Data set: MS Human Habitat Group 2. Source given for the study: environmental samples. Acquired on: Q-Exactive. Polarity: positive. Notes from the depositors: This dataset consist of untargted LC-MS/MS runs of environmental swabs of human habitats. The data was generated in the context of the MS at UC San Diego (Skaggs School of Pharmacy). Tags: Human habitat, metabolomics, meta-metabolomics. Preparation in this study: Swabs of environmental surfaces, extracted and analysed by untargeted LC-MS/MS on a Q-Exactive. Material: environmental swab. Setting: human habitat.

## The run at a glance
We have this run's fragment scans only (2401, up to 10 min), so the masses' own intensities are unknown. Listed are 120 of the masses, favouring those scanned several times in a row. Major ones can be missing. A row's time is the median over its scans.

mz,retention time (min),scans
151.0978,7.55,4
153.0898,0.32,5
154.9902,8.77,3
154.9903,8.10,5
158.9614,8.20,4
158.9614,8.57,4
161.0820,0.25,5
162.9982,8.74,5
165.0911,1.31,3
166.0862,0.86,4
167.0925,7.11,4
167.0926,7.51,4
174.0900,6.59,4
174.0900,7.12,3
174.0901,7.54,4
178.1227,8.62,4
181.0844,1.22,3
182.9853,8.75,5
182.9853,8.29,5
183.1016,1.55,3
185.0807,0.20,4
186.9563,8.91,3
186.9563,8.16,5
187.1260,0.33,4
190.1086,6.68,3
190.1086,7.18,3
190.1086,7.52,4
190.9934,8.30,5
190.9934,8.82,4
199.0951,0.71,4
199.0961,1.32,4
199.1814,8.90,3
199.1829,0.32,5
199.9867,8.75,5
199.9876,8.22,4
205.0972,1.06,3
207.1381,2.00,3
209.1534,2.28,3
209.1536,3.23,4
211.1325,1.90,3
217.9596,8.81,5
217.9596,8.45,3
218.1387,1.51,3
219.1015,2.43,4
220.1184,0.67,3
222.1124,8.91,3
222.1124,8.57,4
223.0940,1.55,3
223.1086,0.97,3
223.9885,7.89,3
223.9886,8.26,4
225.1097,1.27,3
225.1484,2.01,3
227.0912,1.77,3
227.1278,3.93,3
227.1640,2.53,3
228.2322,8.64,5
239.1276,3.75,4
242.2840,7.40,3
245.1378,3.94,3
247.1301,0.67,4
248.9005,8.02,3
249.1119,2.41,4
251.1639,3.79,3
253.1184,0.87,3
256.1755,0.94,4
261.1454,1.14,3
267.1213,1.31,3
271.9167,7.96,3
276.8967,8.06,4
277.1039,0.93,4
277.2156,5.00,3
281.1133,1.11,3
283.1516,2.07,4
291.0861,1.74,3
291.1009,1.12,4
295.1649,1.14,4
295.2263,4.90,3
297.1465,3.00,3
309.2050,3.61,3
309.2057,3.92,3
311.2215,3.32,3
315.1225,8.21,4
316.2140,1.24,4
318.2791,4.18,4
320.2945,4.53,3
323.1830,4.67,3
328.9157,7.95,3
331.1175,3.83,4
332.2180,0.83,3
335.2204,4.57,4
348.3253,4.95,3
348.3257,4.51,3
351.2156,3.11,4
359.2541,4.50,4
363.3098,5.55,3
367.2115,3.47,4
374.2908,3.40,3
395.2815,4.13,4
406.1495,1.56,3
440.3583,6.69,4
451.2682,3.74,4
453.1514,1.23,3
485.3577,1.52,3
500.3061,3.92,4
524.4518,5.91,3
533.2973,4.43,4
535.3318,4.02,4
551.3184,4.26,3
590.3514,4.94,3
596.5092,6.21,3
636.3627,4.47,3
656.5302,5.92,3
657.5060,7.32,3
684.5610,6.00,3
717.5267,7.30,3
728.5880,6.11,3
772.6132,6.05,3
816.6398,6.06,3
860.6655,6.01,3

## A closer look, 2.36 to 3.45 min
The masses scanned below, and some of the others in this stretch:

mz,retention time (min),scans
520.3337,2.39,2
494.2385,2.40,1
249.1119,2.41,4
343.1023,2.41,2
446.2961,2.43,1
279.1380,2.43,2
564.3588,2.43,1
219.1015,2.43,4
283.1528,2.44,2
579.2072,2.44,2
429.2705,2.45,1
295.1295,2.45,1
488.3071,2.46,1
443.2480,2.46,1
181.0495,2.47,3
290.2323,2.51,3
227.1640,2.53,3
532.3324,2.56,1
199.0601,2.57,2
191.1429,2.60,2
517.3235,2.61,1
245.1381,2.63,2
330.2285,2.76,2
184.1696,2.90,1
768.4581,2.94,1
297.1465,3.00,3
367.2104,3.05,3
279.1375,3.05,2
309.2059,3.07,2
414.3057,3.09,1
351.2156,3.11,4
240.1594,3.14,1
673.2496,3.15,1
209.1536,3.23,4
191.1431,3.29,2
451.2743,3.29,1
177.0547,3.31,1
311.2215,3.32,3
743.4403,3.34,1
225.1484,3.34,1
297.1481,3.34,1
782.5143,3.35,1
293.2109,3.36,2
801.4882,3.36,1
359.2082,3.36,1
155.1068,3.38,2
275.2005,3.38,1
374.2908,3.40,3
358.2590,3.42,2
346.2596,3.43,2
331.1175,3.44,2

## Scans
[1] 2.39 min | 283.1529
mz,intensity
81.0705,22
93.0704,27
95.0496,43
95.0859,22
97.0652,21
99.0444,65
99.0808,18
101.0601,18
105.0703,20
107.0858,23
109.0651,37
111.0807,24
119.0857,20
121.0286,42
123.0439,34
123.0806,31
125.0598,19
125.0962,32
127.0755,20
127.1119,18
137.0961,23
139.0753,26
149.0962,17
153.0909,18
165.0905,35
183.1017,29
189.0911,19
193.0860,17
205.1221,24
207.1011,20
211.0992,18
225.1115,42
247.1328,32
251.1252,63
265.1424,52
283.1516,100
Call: Tentative composition C13H24NaO5+. This scan alone may not settle the call. Confidence 0.70.
Peaks: 283.1516: C13H24NaO5+ (precursor); 265.1424: C13H22NaO4+ loss of H2O; 251.1252: C12H20NaO4+ loss of CH4O; 205.1221: C13H17O2+; 183.1017: C10H15O3+; 165.0905: C10H13O2+; 153.0909: C9H13O2+; 149.0962: C10H13O+; 139.0753: C8H11O2+; 137.0961: C9H13O+; 127.1119: C8H15O+; 127.0755: C7H11O2+; 125.0962: C8H13O+; 125.0598: C7H9O2+; 123.0806: C8H11O+; 123.0439: C7H7O2+; 121.0286: C7H5O2+; 119.0857: C9H11+; 111.0807: C7H11O+; 109.0651: C7H9O+; 107.0858: C8H11+; 105.0703: C8H9+; 101.0601: C5H9O2+; 99.0808: C6H11O+; 99.0444: C5H7O2+; 97.0652: C6H9O+; 95.0859: C7H11+; 95.0496: C6H7O+; 93.0704: C7H9+; 81.0705: C6H9+

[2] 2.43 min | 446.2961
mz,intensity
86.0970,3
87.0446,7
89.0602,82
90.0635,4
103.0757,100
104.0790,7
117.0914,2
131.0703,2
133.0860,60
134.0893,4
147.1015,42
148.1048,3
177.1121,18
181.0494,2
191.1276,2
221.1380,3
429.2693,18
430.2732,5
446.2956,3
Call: Likely nonaethylene glycol monomethyl ether, COCCOCCOCCOCCOCCOCCOCCOCCOCCO (C19H40O10, [M+NH4]+). Confidence 0.73. Class: Organooxygen compounds.
Peaks: 446.2956: C19H44NO10+ (precursor); 429.2693: C19H41O10+ loss of NH3; 177.1121: C8H17O4+; 147.1015: C7H15O3+ (*CCOCCOCCOC); 133.0860: C6H13O3+; 103.0757: C5H11O2+ (*CCOCCOC); 89.0602: C4H9O2+; 87.0446: C4H7O2+
Structure candidates for C19H40O10 [M+NH4]+, most likely first: nonaethylene glycol monomethyl ether, COCCOCCOCCOCCOCCOCCOCCOCCOCCO (0.73); something else (0.27)

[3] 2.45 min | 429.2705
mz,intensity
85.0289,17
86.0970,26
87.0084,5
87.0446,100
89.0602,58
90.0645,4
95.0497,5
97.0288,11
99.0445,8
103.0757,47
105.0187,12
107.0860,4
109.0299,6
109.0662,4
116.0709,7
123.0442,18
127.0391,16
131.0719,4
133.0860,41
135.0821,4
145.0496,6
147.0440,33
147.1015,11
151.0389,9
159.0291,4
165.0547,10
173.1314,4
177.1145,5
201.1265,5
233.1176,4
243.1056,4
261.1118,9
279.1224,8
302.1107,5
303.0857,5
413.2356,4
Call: Elutes with scan 2, and together they fit one molecule, C19H40O10, as [M+NH4]+ there and [M+H]+ here. From this scan alone: By mass alone: 133.0860 C6H13O3+, 127.0391 C6H7O3+, 123.0442 C7H7O2+, 116.0709 C5H10NO2+, 105.0187 C3H5O4+, 103.0757 C5H11O2+, 99.0445 C5H7O2+, 97.0288 C5H5O2+, 95.0497 C6H7O+, 89.0602 C4H9O2+, 87.0446 C4H7O2+, 87.0084 C3H3O3+, 86.0970 C5H12N+, 85.0289 C4H5O2+. Tentative formulas, best first: C20H37N4O6+ 0.19. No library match.

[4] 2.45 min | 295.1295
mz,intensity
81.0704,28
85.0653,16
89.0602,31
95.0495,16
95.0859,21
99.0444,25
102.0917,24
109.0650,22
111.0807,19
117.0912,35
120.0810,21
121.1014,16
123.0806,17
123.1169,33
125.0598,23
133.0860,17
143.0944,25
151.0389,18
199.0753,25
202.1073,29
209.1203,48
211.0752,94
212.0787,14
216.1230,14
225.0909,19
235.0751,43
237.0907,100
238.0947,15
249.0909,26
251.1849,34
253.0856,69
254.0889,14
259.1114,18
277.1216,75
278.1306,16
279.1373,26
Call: By mass alone: 133.0860 C6H13O3+, 125.0598 C7H9O2+, 123.1169 C9H15+, 123.0806 C8H11O+, 121.1014 C9H13+, 120.0810 C8H10N+, 117.0912 C6H13O2+, 111.0807 C7H11O+, 109.0650 C7H9O+, 102.0917 C5H12NO+, 99.0444 C5H7O2+, 95.0859 C7H11+, 95.0495 C6H7O+, 89.0602 C4H9O2+, 85.0653 C5H9O+, 81.0704 C6H9+. Formula: undetermined. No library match.

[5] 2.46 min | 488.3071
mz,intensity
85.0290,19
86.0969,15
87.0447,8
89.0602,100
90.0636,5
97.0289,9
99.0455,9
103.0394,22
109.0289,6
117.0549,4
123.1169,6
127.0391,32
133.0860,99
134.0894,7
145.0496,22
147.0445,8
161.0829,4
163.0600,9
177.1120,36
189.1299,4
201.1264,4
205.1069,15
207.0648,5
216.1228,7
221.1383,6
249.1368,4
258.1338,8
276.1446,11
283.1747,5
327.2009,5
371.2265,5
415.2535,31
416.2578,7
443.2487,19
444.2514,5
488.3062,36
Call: Precursor loses C2H7N to 443.2487. Tentative formulas, best first: C21H46NO11+ 0.60. If C21H46NO11+: assigned ions: 443.2487 C19H39O11+, 415.2535 C18H39O10+, 371.2265 C16H35O9+, 327.2009 C14H31O8+, 283.1747 C12H27O7+, 258.1338 C12H20NO5+, 221.1383 C10H21O5+, 216.1228 C10H18NO4+, 207.0648 C11H11O4+, 205.1069 C9H17O5+, 177.1120 C8H17O4+, 163.0600 C6H11O5+, 147.0445 C9H7O2+, 145.0496 C6H9O4+, 133.0860 C6H13O3+, 127.0391 C6H7O3+, 123.1169 C9H15+, 117.0549 C5H9O3+, 109.0289 C6H5O2+, 103.0394 C4H7O3+, 97.0289 C5H5O2+, 89.0602 C4H9O2+, 87.0447 C4H7O2+, 85.0290 C4H5O2+. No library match.

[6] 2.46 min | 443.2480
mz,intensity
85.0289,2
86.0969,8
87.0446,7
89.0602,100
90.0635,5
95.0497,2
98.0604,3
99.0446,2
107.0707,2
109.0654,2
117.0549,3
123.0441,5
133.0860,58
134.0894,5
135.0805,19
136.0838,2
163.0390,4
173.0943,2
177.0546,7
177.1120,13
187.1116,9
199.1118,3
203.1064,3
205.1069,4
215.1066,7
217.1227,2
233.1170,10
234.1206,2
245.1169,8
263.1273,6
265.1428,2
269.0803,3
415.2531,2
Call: C19H39O11+; most likely C19H38O11 as [M+H]+. No structure assigned. Confidence 0.77.
Peaks: 233.1170: C14H17O3+; 215.1066: C14H15O2+; 187.1116: C13H15O+; 177.1120: C8H17O4+; 177.0546: C10H9O3+; 135.0805: C9H11O+; 133.0860: C6H13O3+; 123.0441: C7H7O2+; 89.0602: C4H9O2+; 87.0446: C4H7O2+
Structure candidates for C19H38O11 [M+H]+, most likely first: O=C(O)CCOCCOCCOCCOCCOCCOCCOCCOCCO (0.18); COC(=O)COCCOCCOCCOCCOCCOCCOCCOCCO (0.06); something else (0.76)

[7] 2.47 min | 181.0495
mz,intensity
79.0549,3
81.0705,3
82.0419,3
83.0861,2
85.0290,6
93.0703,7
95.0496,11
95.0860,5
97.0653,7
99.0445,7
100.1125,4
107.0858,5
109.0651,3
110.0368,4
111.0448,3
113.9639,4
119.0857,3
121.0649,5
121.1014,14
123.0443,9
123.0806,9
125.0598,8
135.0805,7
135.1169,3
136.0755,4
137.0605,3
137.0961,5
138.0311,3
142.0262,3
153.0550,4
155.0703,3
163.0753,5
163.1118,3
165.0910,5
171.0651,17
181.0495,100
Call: Ion formula C9H9O4+; adduct and structure open. Possibly formed in the source.

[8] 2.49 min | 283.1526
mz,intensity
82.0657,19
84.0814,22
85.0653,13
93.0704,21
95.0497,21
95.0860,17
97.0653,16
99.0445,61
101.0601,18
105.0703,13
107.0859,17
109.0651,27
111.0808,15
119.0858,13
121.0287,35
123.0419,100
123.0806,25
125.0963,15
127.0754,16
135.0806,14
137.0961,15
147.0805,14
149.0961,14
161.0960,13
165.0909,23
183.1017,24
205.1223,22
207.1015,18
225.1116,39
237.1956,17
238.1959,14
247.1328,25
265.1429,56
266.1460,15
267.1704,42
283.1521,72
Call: Precursor loses H2O to 265.1429, 2 H2O to 247.1328, C6H10O4 to 137.0961. By mass alone: 135.0806 C9H11O+, 127.0754 C7H11O2+, 125.0963 C8H13O+, 123.0806 C8H11O+, 119.0858 C9H11+, 111.0808 C7H11O+, 109.0651 C7H9O+, 107.0859 C8H11+, 105.0703 C8H9+, 101.0601 C5H9O2+, 99.0445 C5H7O2+, 97.0653 C6H9O+, 95.0860 C7H11+, 95.0497 C6H7O+, 93.0704 C7H9+, 85.0653 C5H9O+, 84.0814 C5H10N+, 82.0657 C5H8N+. Formula: undetermined. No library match.

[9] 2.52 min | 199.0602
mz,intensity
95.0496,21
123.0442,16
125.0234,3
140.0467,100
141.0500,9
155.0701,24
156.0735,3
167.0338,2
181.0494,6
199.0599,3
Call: C9H10O5, seen as [M+H]+. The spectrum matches Syringic acid, COc1cc(C(=O)O)cc(OC)c1O (MSI level 2). Compound class: Benzenoids / Benzene and substituted derivatives.
Peaks: 199.0599: C9H11O5+ (precursor); 181.0494: C9H9O4+ loss of H2O; 167.0338: C8H7O4+ loss of CH4O; 155.0701: C8H11O3+ loss of CO2; 140.0467: C7H8O3+•; 125.0234: C6H5O3+ loss of C3H6O2; 123.0442: C7H7O2+ loss of C2H4O3; 95.0496: C6H7O+

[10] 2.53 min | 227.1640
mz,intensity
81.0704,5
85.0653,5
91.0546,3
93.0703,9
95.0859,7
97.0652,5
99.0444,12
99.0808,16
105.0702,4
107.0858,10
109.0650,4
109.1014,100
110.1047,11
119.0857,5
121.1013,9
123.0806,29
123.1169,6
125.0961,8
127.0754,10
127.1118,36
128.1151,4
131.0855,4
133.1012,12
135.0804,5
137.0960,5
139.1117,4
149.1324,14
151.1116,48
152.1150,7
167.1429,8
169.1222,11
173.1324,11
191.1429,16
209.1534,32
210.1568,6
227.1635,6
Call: Ion formula C13H23O3+; adduct and structure open. Confidence 1.00.
Peaks: 227.1635: C13H23O3+ (precursor); 209.1534: C13H21O2+ loss of H2O; 191.1429: C13H19O+ loss of 2 H2O; 173.1324: C13H17+ loss of 3 H2O; 169.1222: C10H17O2+ loss of C3H6O; 167.1429: C11H19O+ loss of C2H4O2; 151.1116: C10H15O+ loss of C3H8O2; 149.1324: C11H17+ loss of C2H6O3; 137.0960: C9H13O+ loss of C4H10O2; 133.1012: C10H13+; 127.1118: C8H15O+; 127.0754: C7H11O2+; 125.0961: C8H13O+; 123.1169: C9H15+; 123.0806: C8H11O+; 121.1013: C9H13+; 119.0857: C9H11+; 109.1014: C8H13+; 107.0858: C8H11+; 105.0702: C8H9+; 99.0808: C6H11O+; 99.0444: C5H7O2+; 97.0652: C6H9O+; 95.0859: C7H11+; 93.0703: C7H9+; 85.0653: C5H9O+; 81.0704: C6H9+

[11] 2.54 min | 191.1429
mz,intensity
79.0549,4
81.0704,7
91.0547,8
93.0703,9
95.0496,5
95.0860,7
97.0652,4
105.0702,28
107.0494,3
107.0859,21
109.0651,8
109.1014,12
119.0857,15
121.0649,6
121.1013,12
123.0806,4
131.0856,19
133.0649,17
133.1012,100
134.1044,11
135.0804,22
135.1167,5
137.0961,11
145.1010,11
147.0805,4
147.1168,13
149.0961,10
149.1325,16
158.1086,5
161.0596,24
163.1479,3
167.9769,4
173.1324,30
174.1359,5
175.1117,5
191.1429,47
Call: Ion formula C13H19O+; adduct and structure open. Confidence 1.00.
Peaks: 191.1429: C13H19O+ (precursor); 175.1117: C12H15O+ loss of CH4; 173.1324: C13H17+ loss of H2O; 149.1325: C11H17+ loss of C2H2O; 149.0961: C10H13O+ loss of C3H6; 147.1168: C11H15+ loss of C2H4O; 145.1010: C11H13+ loss of C2H6O; 137.0961: C9H13O+ loss of C4H6; 135.1167: C10H15+ loss of C3H4O; 135.0804: C9H11O+ loss of C4H8; 133.1012: C10H13+ loss of C3H6O; 133.0649: C9H9O+ loss of C4H10; 131.0856: C10H11+ loss of C3H8O; 121.1013: C9H13+ loss of C4H6O; 121.0649: C8H9O+ loss of C5H10; 119.0857: C9H11+ loss of C4H8O; 109.1014: C8H13+ loss of C5H6O; 109.0651: C7H9O+ loss of C6H10; 107.0859: C8H11+ loss of C5H8O; 105.0702: C8H9+ loss of C5H10O; 95.0860: C7H11+ loss of C6H8O; 95.0496: C6H7O+ loss of C7H12; 93.0703: C7H9+ loss of C6H10O; 91.0547: C7H7+; 81.0704: C6H9+; 79.0549: C6H7+

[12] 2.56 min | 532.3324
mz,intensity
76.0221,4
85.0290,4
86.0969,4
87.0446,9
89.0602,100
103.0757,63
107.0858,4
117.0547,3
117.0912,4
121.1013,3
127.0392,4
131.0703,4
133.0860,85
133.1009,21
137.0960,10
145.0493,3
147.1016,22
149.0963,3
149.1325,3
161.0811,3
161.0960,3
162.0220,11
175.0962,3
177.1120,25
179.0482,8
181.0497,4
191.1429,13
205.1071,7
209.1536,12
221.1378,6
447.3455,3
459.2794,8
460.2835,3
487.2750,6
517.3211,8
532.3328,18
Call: C23H50NO12+; most likely C23H46O12 as [M+NH4]+. No structure assigned. Confidence 0.82.
Peaks: 532.3328: C23H50NO12+ (precursor); 487.2750: C21H43O12+ loss of C2H7N; 459.2794: C20H43O11+ loss of C3H7NO; 221.1378: C10H21O5+; 209.1536: C13H21O2+; 205.1071: C9H17O5+; 191.1429: C13H19O+; 181.0497: C9H9O4+; 177.1120: C8H17O4+; 147.1016: C7H15O3+; 137.0960: C9H13O+; 133.1009: C10H13+; 133.0860: C6H13O3+; 131.0703: C6H11O3+; 127.0392: C6H7O3+; 103.0757: C5H11O2+; 89.0602: C4H9O2+; 87.0446: C4H7O2+

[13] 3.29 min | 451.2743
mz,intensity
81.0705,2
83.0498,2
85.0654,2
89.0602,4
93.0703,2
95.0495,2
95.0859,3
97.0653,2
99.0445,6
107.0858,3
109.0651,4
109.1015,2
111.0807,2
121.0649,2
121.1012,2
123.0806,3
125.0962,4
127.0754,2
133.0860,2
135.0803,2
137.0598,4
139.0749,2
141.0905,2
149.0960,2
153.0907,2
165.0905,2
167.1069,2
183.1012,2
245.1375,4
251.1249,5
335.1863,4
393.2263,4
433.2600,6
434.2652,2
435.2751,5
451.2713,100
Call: By mass alone: 133.0860 C6H13O3+, 127.0754 C7H11O2+, 125.0962 C8H13O+, 123.0806 C8H11O+, 121.1012 C9H13+, 121.0649 C8H9O+, 111.0807 C7H11O+, 109.1015 C8H13+, 109.0651 C7H9O+, 107.0858 C8H11+, 99.0445 C5H7O2+, 97.0653 C6H9O+, 95.0859 C7H11+, 95.0495 C6H7O+, 93.0703 C7H9+, 89.0602 C4H9O2+, 85.0654 C5H9O+, 83.0498 C5H7O+, 81.0705 C6H9+. Formula: undetermined. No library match.

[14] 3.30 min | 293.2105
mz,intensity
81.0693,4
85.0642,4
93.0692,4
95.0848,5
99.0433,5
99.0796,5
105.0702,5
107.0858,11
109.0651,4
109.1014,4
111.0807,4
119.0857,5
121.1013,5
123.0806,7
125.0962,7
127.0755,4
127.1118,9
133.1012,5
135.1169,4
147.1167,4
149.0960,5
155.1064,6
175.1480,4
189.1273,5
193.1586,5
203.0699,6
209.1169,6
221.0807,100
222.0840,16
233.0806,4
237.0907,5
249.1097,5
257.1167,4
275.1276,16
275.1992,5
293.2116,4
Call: Ion formula C18H29O3+; adduct and structure open. This scan alone may not settle the call. Some main peaks are unassigned, so the spectrum may be mixed.

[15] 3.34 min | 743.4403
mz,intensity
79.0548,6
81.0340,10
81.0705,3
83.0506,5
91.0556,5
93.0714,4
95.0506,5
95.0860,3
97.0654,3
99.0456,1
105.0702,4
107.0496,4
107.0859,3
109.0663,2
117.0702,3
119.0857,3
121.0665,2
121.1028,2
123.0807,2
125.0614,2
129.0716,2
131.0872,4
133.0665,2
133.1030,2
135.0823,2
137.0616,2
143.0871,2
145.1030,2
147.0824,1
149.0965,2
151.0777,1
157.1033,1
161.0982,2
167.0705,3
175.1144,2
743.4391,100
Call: Tentative composition C33H68NaO16+. This ion alone may not settle the call.

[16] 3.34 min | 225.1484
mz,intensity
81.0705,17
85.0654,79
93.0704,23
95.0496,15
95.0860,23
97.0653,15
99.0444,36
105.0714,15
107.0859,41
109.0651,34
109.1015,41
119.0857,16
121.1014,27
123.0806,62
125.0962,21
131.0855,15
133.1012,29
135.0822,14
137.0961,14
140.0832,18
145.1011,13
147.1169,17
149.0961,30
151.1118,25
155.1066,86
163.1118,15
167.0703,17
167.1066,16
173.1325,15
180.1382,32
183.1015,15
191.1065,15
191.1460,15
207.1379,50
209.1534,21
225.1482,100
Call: Ion formula C13H21O3+; adduct and structure open. Confidence 1.00.
Peaks: 225.1482: C13H21O3+ (precursor); 207.1379: C13H19O2+ loss of H2O; 191.1065: C12H15O2+; 183.1015: C10H15O3+ loss of C3H6; 167.1066: C10H15O2+ loss of C3H6O; 167.0703: C9H11O3+ loss of C4H10; 163.1118: C11H15O+ loss of C2H6O2; 155.1066: C9H15O2+ loss of C4H6O; 151.1118: C10H15O+ loss of C3H6O2; 149.0961: C10H13O+ loss of C3H8O2; 147.1169: C11H15+ loss of C2H6O3; 145.1011: C11H13+; 137.0961: C9H13O+ loss of C4H8O2; 133.1012: C10H13+ loss of C3H8O3; 131.0855: C10H11+; 125.0962: C8H13O+; 123.0806: C8H11O+; 121.1014: C9H13+; 119.0857: C9H11+; 109.1015: C8H13+; 109.0651: C7H9O+; 107.0859: C8H11+; 99.0444: C5H7O2+; 97.0653: C6H9O+; 95.0860: C7H11+; 95.0496: C6H7O+; 93.0704: C7H9+; 85.0654: C5H9O+; 81.0705: C6H9+

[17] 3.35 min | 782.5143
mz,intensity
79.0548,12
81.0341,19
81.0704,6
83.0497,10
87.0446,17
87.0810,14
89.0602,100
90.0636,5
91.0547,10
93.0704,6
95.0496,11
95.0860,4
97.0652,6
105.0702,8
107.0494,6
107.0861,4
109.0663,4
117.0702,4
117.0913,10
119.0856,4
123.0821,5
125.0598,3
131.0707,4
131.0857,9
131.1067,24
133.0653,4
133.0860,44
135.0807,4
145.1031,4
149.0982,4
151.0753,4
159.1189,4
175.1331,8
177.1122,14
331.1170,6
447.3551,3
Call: By mass alone: 133.0860 C6H13O3+, 131.1067 C7H15O2+, 131.0857 C10H11+, 117.0913 C6H13O2+, 107.0494 C7H7O+, 105.0702 C8H9+, 97.0652 C6H9O+, 95.0496 C6H7O+, 93.0704 C7H9+, 91.0547 C7H7+, 89.0602 C4H9O2+, 87.0810 C5H11O+, 87.0446 C4H7O2+, 83.0497 C5H7O+, 81.0704 C6H9+, 81.0341 C5H5O+, 79.0548 C6H7+. Formula: undetermined. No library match.

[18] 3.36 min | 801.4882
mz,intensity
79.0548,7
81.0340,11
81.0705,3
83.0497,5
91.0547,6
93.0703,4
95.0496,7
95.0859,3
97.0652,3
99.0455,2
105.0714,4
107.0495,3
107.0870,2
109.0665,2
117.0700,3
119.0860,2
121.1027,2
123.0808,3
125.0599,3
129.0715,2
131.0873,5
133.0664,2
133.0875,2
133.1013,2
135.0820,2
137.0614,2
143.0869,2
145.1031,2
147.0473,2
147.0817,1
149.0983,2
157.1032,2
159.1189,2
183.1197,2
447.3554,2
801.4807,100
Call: By mass alone: 133.1013 C10H13+, 125.0599 C7H9O2+, 123.0808 C8H11O+, 119.0860 C9H11+, 117.0700 C9H9+, 107.0495 C7H7O+, 97.0652 C6H9O+, 95.0859 C7H11+, 95.0496 C6H7O+, 93.0703 C7H9+, 91.0547 C7H7+, 83.0497 C5H7O+, 81.0705 C6H9+, 81.0340 C5H5O+, 79.0548 C6H7+. Formula: undetermined. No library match.

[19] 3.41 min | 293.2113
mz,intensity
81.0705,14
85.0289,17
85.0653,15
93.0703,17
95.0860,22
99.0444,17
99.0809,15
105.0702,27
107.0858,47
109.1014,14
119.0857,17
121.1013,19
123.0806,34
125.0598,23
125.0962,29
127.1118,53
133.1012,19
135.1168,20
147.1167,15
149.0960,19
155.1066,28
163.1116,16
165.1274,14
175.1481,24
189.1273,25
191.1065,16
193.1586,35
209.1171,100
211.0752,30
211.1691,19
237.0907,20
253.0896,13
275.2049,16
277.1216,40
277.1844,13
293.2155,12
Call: Ion formula C18H29O3+; adduct and structure open. Confidence 0.99.
Peaks: 211.1691: C13H23O2+ loss of C5H6O; 209.1171: C12H17O3+ loss of C6H12; 193.1586: C13H21O+; 191.1065: C12H15O2+; 189.1273: C13H17O+; 175.1481: C13H19+; 165.1274: C11H17O+; 163.1116: C11H15O+; 155.1066: C9H15O2+; 149.0960: C10H13O+; 147.1167: C11H15+; 135.1168: C10H15+; 133.1012: C10H13+; 127.1118: C8H15O+; 125.0962: C8H13O+; 125.0598: C7H9O2+; 123.0806: C8H11O+; 121.1013: C9H13+; 119.0857: C9H11+; 109.1014: C8H13+; 107.0858: C8H11+; 105.0702: C8H9+; 99.0809: C6H11O+; 99.0444: C5H7O2+; 95.0860: C7H11+; 93.0703: C7H9+; 85.0653: C5H9O+; 85.0289: C4H5O2+; 81.0705: C6H9+

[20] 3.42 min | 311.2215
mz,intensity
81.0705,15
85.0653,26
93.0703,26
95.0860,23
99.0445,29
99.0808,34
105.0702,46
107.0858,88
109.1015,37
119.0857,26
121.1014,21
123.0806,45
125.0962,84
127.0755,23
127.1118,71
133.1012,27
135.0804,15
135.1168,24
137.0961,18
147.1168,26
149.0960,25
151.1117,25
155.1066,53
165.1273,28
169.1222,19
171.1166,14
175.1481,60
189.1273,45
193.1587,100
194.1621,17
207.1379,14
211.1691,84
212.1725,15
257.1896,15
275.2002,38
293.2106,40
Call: Ion formula C18H31O4+; adduct and structure open. Confidence 1.00.
Peaks: 293.2106: C18H29O3+ loss of H2O; 275.2002: C18H27O2+ loss of 2 H2O; 257.1896: C18H25O+ loss of 3 H2O; 211.1691: C13H23O2+; 207.1379: C13H19O2+; 193.1587: C13H21O+; 175.1481: C13H19+; 171.1166: C13H15+; 169.1222: C10H17O2+; 165.1273: C11H17O+; 155.1066: C9H15O2+; 151.1117: C10H15O+; 149.0960: C10H13O+; 147.1168: C11H15+; 137.0961: C9H13O+; 135.1168: C10H15+; 135.0804: C9H11O+; 133.1012: C10H13+; 127.1118: C8H15O+; 127.0755: C7H11O2+; 125.0962: C8H13O+; 123.0806: C8H11O+; 121.1014: C9H13+; 119.0857: C9H11+; 109.1015: C8H13+; 107.0858: C8H11+; 105.0702: C8H9+; 99.0808: C6H11O+; 99.0445: C5H7O2+; 95.0860: C7H11+; 93.0703: C7H9+; 85.0653: C5H9O+; 81.0705: C6H9+

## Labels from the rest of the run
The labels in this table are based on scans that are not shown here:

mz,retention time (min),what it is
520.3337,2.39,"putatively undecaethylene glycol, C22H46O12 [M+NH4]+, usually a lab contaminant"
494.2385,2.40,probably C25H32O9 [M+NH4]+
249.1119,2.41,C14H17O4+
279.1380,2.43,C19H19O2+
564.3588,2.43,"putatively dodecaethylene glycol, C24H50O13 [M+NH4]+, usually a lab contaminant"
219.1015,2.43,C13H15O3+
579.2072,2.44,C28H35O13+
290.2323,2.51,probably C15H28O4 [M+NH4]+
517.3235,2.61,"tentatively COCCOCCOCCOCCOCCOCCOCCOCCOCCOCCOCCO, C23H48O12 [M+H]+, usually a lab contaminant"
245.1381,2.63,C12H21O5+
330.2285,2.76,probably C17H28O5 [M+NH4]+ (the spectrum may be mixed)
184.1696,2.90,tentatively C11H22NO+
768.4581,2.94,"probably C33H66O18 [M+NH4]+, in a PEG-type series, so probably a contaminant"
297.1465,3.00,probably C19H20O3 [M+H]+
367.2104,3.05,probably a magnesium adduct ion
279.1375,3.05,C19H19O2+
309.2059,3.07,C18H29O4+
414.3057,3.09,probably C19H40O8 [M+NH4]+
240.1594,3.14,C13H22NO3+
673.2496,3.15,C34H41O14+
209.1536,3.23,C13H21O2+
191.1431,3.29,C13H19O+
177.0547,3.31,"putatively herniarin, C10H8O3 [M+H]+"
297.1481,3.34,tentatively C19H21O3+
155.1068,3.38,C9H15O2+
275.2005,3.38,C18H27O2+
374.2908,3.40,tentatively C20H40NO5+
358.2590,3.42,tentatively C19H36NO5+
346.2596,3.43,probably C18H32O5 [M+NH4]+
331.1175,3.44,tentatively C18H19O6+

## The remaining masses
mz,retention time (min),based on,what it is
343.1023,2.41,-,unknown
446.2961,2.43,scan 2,"likely nonaethylene glycol monomethyl ether, C19H40O10 [M+NH4]+, usually a lab contaminant"
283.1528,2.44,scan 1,tentatively C13H24NaO5+
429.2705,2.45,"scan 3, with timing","probably [M+H]+ of the molecule that gives 446.2961 (likely nonaethylene glycol monomethyl ether), usually a lab contaminant"
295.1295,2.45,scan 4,unknown
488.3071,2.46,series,"likely an ethoxylated polymer, one of a series with steps of C2H4O"
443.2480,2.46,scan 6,"probably C19H38O11 [M+H]+, in a PEG-type series, so probably a contaminant"
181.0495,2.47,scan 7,probably C9H9O4+
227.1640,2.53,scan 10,C13H23O3+
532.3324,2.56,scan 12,"probably C23H46O12 [M+NH4]+, in a PEG-type series, so probably a contaminant"
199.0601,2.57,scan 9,"putatively Syringic acid, C9H10O5 [M+H]+"
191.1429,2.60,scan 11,C13H19O+
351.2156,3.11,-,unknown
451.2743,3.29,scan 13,unknown
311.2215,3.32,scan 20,C18H31O4+
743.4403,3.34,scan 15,tentatively C33H68NaO16+
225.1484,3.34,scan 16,C13H21O3+
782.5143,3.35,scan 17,unknown
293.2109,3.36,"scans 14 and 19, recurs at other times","probably C18H29O3+ (the spectrum may be mixed) (perhaps background, or a peak's tail)"
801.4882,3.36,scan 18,unknown
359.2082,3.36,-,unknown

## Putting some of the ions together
- At 2.43 min, 2 masses probably come from one molecule, likely nonaethylene glycol monomethyl ether (C19H40O10), usually a lab contaminant: 446.2961 [M+NH4]+ and 429.2705 [M+H]+.